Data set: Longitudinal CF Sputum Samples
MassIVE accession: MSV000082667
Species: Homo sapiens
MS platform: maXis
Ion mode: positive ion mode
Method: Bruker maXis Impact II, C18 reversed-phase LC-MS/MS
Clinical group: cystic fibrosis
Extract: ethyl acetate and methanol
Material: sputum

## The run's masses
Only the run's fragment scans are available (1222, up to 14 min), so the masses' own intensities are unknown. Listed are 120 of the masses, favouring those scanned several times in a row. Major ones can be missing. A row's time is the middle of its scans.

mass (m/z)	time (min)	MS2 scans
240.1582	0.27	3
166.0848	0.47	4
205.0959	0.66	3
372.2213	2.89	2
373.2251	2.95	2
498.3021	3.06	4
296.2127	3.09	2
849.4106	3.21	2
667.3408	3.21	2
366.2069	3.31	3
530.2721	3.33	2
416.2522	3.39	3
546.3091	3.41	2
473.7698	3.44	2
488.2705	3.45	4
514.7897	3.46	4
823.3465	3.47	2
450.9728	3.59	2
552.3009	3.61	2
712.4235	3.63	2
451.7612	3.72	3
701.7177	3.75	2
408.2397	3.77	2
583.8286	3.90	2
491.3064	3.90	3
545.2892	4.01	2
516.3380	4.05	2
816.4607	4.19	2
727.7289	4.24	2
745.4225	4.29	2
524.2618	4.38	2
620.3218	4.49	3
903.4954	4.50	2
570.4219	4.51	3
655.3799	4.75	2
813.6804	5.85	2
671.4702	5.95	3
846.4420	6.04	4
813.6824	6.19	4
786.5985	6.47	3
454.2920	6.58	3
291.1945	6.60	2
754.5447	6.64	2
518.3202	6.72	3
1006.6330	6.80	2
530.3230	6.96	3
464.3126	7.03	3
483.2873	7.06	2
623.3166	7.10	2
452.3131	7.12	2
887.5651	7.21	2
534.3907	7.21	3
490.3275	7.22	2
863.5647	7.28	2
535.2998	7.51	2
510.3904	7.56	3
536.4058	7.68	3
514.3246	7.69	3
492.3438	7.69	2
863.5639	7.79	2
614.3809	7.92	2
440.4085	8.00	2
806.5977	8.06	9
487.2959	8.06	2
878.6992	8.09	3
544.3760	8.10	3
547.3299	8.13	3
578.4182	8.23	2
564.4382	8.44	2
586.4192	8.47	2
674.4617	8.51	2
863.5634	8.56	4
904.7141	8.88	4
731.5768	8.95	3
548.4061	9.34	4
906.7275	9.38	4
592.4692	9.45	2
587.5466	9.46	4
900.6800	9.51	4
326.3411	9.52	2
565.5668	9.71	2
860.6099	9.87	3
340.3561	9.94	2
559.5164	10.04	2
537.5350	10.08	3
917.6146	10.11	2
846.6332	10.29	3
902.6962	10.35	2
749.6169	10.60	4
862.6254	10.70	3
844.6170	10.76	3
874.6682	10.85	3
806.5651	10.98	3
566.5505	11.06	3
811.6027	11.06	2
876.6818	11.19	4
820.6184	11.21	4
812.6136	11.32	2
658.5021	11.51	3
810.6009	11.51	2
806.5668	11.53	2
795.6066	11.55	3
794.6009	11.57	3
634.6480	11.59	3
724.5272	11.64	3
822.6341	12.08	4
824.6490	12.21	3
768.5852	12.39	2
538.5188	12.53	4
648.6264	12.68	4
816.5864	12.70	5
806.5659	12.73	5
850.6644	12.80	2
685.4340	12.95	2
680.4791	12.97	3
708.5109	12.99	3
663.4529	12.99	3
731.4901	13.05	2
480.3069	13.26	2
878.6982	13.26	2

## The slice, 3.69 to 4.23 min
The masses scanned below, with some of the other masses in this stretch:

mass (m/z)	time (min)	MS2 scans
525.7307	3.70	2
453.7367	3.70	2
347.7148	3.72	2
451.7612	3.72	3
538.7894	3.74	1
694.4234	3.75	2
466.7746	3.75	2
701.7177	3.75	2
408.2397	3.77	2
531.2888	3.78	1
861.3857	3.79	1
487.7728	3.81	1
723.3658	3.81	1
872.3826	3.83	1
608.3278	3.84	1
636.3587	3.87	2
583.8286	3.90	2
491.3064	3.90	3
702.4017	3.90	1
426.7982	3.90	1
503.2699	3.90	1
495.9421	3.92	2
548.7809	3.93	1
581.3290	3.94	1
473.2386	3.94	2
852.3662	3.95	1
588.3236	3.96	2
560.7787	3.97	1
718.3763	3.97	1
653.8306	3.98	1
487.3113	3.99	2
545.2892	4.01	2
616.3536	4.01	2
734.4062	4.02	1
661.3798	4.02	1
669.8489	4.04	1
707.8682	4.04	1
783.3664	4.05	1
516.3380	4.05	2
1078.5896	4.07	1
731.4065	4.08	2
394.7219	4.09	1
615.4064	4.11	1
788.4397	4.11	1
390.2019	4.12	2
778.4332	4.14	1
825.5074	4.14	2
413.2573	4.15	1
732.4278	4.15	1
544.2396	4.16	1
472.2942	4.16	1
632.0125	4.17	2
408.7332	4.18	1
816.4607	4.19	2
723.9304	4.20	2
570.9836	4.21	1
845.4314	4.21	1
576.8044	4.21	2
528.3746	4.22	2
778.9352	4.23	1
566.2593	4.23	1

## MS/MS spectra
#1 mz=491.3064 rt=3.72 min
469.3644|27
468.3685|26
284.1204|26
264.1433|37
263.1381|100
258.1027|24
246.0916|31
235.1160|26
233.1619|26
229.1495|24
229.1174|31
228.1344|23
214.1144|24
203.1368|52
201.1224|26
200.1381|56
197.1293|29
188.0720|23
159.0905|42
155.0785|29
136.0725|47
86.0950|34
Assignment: Fragments with one fitting formula: 159.0905 C10H11N2+, 86.0950 C5H12N+. Commonly read as 159.0905 (tryptophan immonium), 86.0950 (leucine or isoleucine immonium), though other structures fit.

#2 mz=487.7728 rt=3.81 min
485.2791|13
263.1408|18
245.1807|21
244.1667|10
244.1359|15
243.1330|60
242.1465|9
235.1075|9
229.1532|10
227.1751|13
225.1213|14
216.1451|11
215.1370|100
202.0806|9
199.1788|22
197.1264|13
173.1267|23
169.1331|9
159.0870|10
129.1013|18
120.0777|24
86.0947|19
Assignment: Fragments with one fitting formula: 169.1331 C9H17N2O+.

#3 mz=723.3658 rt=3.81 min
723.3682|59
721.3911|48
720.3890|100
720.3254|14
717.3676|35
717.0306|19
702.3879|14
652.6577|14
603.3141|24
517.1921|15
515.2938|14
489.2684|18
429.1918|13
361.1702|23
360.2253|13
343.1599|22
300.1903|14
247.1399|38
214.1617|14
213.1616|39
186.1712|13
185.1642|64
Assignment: Unassigned.

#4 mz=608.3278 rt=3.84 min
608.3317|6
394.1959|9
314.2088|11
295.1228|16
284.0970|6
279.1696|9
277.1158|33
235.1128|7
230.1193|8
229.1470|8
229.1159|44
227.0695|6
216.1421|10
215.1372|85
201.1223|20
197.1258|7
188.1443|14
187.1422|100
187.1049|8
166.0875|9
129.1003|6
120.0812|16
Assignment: Tentative composition C29H46N5O9+. A better scan would help confirm this.
Peaks:
  187.1422 C9H19N2O2+
  201.1223 C9H17N2O3+
  215.1372 C10H19N2O3+
  227.0695 C14H11O3+
  229.1159 C10H17N2O4+
  277.1158 C14H17N2O4+
  279.1696 C15H23N2O3+
  295.1228 C9H19N4O7+
  314.2088 C20H28NO2+
  608.3317 precursor

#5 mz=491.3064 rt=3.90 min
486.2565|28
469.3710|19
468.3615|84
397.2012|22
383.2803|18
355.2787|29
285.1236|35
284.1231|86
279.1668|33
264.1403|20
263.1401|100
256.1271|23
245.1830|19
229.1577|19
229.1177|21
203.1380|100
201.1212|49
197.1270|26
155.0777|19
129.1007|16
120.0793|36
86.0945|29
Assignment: Fragments with one fitting formula: 120.0793 C8H10N+. Commonly read as 120.0793 (phenylalanine immonium), though other structures fit.

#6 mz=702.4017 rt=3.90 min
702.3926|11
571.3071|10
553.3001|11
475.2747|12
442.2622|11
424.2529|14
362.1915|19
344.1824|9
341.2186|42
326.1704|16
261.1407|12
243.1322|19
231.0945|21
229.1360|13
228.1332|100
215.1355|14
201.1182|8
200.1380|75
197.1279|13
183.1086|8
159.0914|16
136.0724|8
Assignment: Ion C31H56N7O11+, likely [M+H]+ of C31H55N7O11; structure open.
Peaks:
  159.0914 C10H11N2+
  197.1279 C10H17N2O2+
  200.1380 C9H18N3O2+
  228.1332 C10H18N3O3+
  231.0945 C7H13N5O4+•
  553.3001 C30H41N4O6+
  702.3926 precursor

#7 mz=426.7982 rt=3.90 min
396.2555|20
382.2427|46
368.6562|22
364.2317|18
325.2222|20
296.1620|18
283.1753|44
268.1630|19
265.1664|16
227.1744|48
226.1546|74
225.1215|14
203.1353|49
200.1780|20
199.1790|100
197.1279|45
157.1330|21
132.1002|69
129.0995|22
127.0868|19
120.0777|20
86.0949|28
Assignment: Fragments with one fitting formula: 157.1330 C8H17N2O+.

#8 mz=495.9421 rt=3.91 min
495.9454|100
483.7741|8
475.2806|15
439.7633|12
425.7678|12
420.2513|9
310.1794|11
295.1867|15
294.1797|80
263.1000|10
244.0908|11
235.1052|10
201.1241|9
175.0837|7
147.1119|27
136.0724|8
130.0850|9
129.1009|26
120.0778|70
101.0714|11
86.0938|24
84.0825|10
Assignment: Fragments with one fitting formula: 147.1119 C6H15N2O2+.

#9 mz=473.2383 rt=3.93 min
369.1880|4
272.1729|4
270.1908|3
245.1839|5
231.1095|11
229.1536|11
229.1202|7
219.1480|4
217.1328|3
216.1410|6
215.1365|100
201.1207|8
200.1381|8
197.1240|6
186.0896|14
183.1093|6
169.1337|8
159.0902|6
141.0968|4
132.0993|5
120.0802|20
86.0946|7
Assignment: Ion C24H33N4O6+, likely [M+H]+ of C24H32N4O6; structure open.
Possible structures (probability):
  CC(C)C(NC(=O)C1CCCN1C(=O)C(Cc1ccccc1)NC(=O)C1CCC(=O)N1)C(=O)O as [M+H]+ (in silico): 17%
  CC(C)C(NC(=O)C1CCCN1C(=O)C(Cc1ccccc1)NC(=O)C(N)CCC(=O)O)C(=O)O as [M+H-H2O]+ (in silico): 3%
  something else: 80%
Peaks:
  120.0802 C8H10N+
  159.0902 C10H11N2+
  186.0896 C12H12NO+
  197.1240 C5H17N4O4+
  200.1381 C9H18N3O2+
  215.1365 C10H19N2O3+
  219.1480 C13H19N2O+
  229.1202 C15H17O2+
  229.1536 C11H21N2O3+
  245.1839 C12H25N2O3+

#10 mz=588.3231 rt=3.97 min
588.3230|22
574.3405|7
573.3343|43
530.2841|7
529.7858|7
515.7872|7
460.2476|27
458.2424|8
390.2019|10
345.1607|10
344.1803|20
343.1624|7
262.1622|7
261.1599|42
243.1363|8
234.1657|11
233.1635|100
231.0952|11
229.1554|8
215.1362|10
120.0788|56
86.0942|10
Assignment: Not annotated.

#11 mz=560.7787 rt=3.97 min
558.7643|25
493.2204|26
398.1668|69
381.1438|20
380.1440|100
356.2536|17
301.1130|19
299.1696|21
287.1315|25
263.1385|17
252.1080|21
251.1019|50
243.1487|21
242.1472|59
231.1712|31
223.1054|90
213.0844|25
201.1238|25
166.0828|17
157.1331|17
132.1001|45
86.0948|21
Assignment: Fragments with one fitting formula: 157.1331 C8H17N2O+.

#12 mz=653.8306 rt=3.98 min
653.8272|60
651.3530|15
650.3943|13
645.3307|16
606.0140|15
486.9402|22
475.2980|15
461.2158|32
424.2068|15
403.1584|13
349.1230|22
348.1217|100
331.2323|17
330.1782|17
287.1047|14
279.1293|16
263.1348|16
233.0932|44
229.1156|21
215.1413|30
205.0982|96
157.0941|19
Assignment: No confident match or formula.

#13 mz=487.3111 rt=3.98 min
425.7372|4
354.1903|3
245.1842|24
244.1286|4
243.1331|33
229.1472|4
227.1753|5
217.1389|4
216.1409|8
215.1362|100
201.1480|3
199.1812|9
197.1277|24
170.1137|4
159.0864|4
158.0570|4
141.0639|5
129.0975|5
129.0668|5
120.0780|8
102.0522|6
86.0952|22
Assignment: Ion C23H43N4O7+, likely [M+H]+ of C23H42N4O7; structure open. A better scan would help confirm this.
Peaks:
  86.0952 C5H12N+
  141.0639 C6H9N2O2+
  197.1277 C10H17N2O2+
  243.1331 C11H19N2O4+
  245.1842 C12H25N2O3+

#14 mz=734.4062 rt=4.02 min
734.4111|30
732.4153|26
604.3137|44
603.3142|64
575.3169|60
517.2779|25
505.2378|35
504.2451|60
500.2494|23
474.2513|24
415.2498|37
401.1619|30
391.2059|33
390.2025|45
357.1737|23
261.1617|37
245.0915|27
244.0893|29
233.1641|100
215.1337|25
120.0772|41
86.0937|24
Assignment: Ion C35H56N7O10+, likely [M+H]+ of C35H55N7O10; structure open. A better scan would help confirm this.
Peaks:
  233.1641 C14H21N2O+
  245.0915 C13H13N2O3+
  261.1617 C20H21+
  474.2513 C20H36N5O8+
  500.2494 C25H34N5O6+
  504.2451 C26H36N2O8+•
  517.2779 C29H41O8+
  734.4111 precursor

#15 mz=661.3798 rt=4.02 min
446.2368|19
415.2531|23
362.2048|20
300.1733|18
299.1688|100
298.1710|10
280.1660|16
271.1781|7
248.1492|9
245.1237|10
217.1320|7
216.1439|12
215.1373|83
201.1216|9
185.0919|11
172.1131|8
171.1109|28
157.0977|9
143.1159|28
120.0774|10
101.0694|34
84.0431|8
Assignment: Fragments with one fitting formula: 101.0694 C4H9N2O+, 84.0431 C4H6NO+.

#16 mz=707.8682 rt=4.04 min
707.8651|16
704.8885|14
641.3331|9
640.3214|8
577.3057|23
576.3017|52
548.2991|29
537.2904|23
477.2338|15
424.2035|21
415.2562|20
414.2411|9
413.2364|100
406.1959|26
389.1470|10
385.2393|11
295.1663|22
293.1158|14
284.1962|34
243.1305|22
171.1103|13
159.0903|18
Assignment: Fragments with one fitting formula: 159.0903 C10H11N2+. Commonly read as 159.0903 (tryptophan immonium), though other structures fit.

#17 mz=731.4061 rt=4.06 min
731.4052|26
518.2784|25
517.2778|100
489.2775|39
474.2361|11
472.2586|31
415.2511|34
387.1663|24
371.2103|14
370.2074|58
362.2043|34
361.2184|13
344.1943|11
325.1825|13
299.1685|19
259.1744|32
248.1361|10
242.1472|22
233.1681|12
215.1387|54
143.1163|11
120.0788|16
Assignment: Ion C35H55N8O9+, likely [M+H]+ of C35H54N8O9; structure open. A better scan would help confirm this.
Peaks:
  143.1163 C7H15N2O+
  215.1387 C10H19N2O3+
  259.1744 C11H23N4O3+
  344.1943 C19H26N3O3+
  415.2511 C19H35N4O6+
  517.2778 C29H41O8+
  731.4052 precursor

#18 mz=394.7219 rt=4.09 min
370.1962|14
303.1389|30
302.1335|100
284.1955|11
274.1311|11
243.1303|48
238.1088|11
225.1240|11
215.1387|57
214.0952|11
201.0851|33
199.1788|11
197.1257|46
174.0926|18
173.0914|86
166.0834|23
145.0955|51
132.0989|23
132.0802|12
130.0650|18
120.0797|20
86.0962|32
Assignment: Fragments with one fitting formula: 145.0955 C6H13N2O2+, 132.0802 C9H10N+, 130.0650 C9H8N+, 120.0797 C8H10N+, 86.0962 C5H12N+. Commonly read as 130.0650 (indole methylene), 120.0797 (phenylalanine immonium), 86.0962 (leucine or isoleucine immonium), though other structures fit.

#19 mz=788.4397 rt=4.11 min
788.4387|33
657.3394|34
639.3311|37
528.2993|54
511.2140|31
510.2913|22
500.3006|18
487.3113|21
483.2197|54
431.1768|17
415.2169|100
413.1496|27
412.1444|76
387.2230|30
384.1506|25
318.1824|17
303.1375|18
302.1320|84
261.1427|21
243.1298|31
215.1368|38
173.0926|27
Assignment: Ion C35H62N7O13+, likely [M+H]+ of C35H61N7O13; structure open. A better scan would help confirm this.
Peaks:
  173.0926 C10H11N3+•
  215.1368 C10H19N2O3+
  243.1298 C9H17N5O3+•
  302.1320 C12H20N3O6+
  318.1824 C22H24NO+
  510.2913 C24H40N5O7+
  657.3394 C29H49N6O11+
  788.4387 precursor

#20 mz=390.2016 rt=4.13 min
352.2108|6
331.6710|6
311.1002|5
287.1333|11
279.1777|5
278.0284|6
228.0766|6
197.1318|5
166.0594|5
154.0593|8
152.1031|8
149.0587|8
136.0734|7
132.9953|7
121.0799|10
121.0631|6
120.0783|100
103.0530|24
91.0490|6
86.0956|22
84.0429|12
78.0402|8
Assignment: Tentative composition C20H28N3O5+.

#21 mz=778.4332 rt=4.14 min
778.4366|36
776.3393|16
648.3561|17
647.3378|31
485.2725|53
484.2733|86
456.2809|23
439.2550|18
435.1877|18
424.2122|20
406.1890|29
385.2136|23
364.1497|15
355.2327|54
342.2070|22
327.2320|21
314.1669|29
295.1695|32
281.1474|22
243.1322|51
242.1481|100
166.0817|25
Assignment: Tentative composition C37H60N7O11+.
Peaks:
  242.1481 C11H20N3O3+
  295.1695 C9H23N6O5+
  327.2320 C11H31N6O5+
  342.2070 C10H28N7O6+
  355.2327 C17H31N4O4+
  439.2550 C26H35N2O4+
  648.3561 C32H50N5O9+
  778.4366 precursor

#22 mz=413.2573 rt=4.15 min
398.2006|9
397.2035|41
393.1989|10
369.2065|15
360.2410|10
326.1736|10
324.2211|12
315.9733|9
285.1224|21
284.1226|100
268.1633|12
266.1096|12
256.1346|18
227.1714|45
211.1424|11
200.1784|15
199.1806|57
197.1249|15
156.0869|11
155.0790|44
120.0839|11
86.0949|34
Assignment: Fragments with one fitting formula: 86.0949 C5H12N+. Commonly read as 86.0949 (leucine or isoleucine immonium), though other structures fit.

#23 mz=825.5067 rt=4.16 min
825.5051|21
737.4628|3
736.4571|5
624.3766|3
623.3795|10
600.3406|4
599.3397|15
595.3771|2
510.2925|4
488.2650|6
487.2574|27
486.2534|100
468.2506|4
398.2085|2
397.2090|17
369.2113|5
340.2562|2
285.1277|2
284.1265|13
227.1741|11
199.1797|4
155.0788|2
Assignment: Tentative composition C39H69N8O11+.
Peaks:
  227.1741 C12H23N2O2+
  284.1265 C17H18NO3+
  486.2534 C21H36N5O8+
  488.2650 C16H38N7O10+
  599.3397 C31H51O11+
  623.3795 C28H55N4O11+
  736.4571 C36H62N7O9+
  825.5051 precursor

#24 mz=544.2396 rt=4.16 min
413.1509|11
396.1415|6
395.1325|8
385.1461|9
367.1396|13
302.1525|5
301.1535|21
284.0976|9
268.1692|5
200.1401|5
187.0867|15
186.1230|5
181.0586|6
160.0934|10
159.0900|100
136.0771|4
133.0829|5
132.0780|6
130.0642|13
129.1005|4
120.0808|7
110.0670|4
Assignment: Ion C26H34N5O8+, likely [M+H]+ of C26H33N5O8; structure open.
Peaks:
  120.0808 C8H10N+
  129.1005 C6H13N2O+
  130.0642 C9H8N+
  159.0900 C10H11N2+
  181.0586 C8H9N2O3+
  186.1230 C8H16N3O2+
  268.1692 C18H22NO+
  284.0976 C10H14N5O5+
  301.1535 C17H21N2O3+
  395.1325 C20H19N4O5+
  413.1509 C16H23N5O8+•

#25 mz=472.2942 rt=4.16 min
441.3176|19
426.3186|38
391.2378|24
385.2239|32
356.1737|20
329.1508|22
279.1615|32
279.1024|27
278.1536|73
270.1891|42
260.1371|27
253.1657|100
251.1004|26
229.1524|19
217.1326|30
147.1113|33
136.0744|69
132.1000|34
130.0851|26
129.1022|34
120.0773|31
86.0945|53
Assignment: Fragments with one fitting formula: 147.1113 C6H15N2O2+, 129.1022 C6H13N2O+.

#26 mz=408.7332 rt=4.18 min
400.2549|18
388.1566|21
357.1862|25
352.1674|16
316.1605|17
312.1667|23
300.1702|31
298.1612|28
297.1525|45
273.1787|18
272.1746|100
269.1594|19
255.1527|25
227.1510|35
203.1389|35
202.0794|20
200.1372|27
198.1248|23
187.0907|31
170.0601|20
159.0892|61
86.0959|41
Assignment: Fragments with one fitting formula: 86.0959 C5H12N+. Commonly read as 86.0959 (leucine or isoleucine immonium), though other structures fit.

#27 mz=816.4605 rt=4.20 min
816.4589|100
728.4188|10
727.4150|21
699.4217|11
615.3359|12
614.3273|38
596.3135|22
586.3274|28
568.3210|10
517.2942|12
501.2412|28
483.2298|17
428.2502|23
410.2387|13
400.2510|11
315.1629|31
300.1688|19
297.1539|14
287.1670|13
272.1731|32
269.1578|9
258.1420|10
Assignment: Tentative composition C39H62N9O10+.
Peaks:
  258.1420 C11H20N3O4+
  272.1731 C16H22N3O+
  287.1670 C7H23N6O6+
  300.1688 C17H22N3O2+
  699.4217 C33H59N6O10+
  816.4589 precursor

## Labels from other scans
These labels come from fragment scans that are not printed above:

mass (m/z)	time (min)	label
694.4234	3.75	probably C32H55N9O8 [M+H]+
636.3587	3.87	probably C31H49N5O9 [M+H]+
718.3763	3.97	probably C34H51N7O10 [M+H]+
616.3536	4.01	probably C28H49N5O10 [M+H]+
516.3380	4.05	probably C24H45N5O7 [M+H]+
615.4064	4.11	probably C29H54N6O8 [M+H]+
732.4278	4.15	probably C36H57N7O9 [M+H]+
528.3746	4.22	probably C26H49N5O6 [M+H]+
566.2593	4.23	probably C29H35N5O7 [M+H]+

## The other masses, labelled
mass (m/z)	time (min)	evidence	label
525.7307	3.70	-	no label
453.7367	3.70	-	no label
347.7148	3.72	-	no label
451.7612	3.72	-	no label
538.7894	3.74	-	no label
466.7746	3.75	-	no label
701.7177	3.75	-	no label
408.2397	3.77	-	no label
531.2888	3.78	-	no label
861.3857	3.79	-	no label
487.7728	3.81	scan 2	no label
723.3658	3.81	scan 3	no label
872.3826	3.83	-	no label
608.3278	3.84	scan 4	tentatively C29H46N5O9+
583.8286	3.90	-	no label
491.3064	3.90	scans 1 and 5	no label
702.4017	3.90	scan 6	probably C31H55N7O11 [M+H]+
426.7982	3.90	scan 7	no label
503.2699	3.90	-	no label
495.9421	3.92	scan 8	no label
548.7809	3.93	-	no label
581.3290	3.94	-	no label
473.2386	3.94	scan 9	probably C24H32N4O6 [M+H]+
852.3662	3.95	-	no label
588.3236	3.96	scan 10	no label
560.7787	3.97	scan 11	no label
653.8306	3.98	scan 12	no label
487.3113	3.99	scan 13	probably C23H42N4O7 [M+H]+
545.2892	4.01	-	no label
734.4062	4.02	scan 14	probably C35H55N7O10 [M+H]+
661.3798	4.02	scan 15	no label
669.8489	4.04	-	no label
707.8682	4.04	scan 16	no label
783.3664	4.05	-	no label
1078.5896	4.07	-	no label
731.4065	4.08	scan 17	probably C35H54N8O9 [M+H]+
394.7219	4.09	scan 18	no label
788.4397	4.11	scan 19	probably C35H61N7O13 [M+H]+
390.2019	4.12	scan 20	tentatively C20H28N3O5+
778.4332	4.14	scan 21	tentatively C37H60N7O11+
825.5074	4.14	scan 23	tentatively C39H69N8O11+
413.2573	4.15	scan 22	no label
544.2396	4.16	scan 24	probably C26H33N5O8 [M+H]+
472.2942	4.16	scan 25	no label
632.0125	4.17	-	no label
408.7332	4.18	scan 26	no label
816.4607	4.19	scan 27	tentatively C39H62N9O10+
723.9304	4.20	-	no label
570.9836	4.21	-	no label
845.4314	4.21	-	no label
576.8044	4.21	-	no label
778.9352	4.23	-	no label